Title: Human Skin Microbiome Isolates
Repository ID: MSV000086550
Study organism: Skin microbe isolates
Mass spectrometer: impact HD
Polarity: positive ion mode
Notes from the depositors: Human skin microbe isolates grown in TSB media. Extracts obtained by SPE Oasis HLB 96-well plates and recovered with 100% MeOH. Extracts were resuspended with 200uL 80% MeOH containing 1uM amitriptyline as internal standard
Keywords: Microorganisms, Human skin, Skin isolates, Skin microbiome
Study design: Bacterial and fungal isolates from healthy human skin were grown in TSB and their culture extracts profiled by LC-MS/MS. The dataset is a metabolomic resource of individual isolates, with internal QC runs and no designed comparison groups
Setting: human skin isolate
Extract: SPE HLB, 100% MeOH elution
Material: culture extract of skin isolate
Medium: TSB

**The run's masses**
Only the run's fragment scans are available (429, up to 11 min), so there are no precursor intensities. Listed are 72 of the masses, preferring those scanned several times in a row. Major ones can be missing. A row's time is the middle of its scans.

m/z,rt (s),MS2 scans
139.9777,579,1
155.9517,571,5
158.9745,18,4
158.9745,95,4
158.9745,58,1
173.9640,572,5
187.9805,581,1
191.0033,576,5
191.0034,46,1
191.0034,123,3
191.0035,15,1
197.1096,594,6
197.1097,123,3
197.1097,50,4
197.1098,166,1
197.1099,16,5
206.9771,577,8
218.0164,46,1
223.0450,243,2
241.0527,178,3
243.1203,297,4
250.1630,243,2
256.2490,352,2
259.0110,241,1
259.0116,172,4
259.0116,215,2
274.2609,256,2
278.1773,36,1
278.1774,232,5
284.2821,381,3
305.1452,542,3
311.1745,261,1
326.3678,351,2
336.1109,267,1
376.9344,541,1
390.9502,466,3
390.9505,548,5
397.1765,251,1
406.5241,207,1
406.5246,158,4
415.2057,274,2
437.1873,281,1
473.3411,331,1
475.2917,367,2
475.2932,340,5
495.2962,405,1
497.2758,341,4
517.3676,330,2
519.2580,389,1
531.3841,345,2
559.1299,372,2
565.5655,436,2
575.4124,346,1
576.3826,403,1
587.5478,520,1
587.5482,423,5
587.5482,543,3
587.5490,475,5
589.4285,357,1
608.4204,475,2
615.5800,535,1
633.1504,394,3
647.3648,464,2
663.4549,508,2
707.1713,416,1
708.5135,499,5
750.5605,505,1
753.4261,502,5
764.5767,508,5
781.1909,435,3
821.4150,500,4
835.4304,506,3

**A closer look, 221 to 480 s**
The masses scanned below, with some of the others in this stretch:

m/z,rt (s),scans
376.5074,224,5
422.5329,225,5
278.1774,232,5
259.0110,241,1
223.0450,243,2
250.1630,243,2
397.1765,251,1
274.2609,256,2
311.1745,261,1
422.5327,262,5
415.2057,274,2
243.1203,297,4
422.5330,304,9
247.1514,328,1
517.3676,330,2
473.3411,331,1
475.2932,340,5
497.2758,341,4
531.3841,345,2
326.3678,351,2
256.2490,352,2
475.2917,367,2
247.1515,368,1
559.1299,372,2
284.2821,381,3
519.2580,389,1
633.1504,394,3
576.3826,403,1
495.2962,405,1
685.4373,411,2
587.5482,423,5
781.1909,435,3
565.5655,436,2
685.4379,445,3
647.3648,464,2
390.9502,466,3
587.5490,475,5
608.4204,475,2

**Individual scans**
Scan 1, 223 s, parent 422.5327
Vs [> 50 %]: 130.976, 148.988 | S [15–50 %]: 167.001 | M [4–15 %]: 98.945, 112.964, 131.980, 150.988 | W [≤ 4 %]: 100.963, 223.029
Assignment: Reads as inorganic or metal-containing ion.

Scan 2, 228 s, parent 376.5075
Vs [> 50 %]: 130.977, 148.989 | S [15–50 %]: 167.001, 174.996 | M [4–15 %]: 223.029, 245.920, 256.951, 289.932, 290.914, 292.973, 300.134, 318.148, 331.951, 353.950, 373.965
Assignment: Reads as inorganic or metal-containing ion. A better scan would help confirm this.

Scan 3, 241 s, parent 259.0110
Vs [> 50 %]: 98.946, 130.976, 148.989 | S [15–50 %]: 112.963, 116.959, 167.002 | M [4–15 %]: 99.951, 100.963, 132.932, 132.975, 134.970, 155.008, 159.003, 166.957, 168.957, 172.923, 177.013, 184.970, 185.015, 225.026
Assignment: Reads as inorganic or metal-containing ion.

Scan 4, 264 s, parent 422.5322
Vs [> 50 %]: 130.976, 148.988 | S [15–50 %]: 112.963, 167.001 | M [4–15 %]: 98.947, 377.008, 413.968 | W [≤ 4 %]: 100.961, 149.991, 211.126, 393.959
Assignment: Reads as inorganic or metal-containing ion.

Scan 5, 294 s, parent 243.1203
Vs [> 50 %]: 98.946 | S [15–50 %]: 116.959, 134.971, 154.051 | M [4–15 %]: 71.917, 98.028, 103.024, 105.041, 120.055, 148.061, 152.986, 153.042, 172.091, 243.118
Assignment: Formula: undetermined. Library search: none.

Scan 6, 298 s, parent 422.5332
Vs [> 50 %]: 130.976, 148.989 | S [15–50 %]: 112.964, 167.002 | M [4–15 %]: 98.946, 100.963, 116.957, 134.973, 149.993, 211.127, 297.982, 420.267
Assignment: Reads as inorganic or metal-containing ion.

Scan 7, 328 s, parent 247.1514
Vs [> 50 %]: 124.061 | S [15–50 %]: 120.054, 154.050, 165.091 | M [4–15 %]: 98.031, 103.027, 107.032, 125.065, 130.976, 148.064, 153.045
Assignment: Formula: undetermined. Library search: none.

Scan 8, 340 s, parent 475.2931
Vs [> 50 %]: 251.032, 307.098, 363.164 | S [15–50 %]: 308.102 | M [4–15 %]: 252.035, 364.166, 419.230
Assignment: Tentative composition C26H35N8O+. Another ion of the same compound would help confirm this. Much of the strong signal is not assigned to this ion.

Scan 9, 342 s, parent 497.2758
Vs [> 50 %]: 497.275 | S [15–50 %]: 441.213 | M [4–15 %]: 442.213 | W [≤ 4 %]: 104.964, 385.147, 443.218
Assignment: Tentative composition C26H34N8NaO+. A better scan would help confirm this.
Annotated peaks: m/z 497.275 precursor; m/z 441.213 C22H26N8NaO+

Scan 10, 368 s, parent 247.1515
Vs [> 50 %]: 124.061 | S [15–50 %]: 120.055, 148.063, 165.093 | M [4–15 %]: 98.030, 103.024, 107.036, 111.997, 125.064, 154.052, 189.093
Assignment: Formula: undetermined. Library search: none.

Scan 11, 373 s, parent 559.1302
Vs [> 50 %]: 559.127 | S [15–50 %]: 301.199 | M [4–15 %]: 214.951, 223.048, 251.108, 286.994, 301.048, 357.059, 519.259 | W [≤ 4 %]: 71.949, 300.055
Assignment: Tentative composition C26H25ClN6NaO3S+. A better scan would help confirm this.

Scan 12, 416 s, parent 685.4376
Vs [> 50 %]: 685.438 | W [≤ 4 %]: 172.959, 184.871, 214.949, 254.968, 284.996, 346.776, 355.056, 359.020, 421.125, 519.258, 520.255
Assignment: The ion is C42H63NaO4P+. Another ion of the same compound would help confirm this.

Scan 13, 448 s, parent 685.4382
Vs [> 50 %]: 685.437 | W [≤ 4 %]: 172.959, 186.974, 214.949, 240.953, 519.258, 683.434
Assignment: Tentative composition C42H63NaO4P+. Another ion of the same compound would help confirm this.

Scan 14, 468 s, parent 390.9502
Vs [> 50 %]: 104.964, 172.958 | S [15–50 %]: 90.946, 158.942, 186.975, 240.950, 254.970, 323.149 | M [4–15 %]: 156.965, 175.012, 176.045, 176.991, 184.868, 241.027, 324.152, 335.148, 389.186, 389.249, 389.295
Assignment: Reads as inorganic or metal-containing ion.

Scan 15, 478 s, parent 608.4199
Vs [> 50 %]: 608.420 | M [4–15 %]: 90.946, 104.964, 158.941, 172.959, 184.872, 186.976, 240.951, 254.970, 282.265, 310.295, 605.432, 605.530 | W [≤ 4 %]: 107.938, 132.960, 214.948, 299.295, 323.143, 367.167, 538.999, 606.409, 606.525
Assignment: Tentative composition C31H64NO6P2+. A better scan would help confirm this.

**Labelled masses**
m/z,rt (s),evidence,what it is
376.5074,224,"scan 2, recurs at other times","probably an inorganic or metal-containing ion (perhaps background, or a peak's tail)"
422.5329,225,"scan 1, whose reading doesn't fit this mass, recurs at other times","not assigned (perhaps background, or a peak's tail)"
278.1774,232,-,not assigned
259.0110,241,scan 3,probably an inorganic or metal-containing ion
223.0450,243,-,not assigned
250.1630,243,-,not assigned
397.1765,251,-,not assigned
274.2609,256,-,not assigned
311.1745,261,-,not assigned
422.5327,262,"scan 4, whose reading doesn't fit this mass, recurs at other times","not assigned (perhaps background, or a peak's tail)"
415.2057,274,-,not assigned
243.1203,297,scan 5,not assigned
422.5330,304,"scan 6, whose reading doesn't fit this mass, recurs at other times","not assigned (perhaps background, or a peak's tail)"
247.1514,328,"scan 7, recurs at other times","not assigned (perhaps background, or a peak's tail)"
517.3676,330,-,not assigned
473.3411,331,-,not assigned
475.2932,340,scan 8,tentatively C26H35N8O+ (the spectrum may be mixed)
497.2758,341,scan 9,tentatively C26H34N8NaO+
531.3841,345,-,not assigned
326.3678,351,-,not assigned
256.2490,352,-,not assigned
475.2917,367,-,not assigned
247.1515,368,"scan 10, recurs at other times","not assigned (perhaps background, or a peak's tail)"
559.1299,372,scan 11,tentatively C26H25ClN6NaO3S+
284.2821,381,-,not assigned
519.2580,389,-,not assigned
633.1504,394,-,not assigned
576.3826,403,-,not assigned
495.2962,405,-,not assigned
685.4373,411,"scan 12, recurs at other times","probably C42H63NaO4P+ (perhaps background, or a peak's tail)"
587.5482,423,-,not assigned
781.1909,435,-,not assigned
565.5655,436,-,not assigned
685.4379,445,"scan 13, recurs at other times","tentatively C42H63NaO4P+ (perhaps background, or a peak's tail)"
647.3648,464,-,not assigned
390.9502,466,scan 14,probably an inorganic or metal-containing ion
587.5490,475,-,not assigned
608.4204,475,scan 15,tentatively C31H64NO6P2+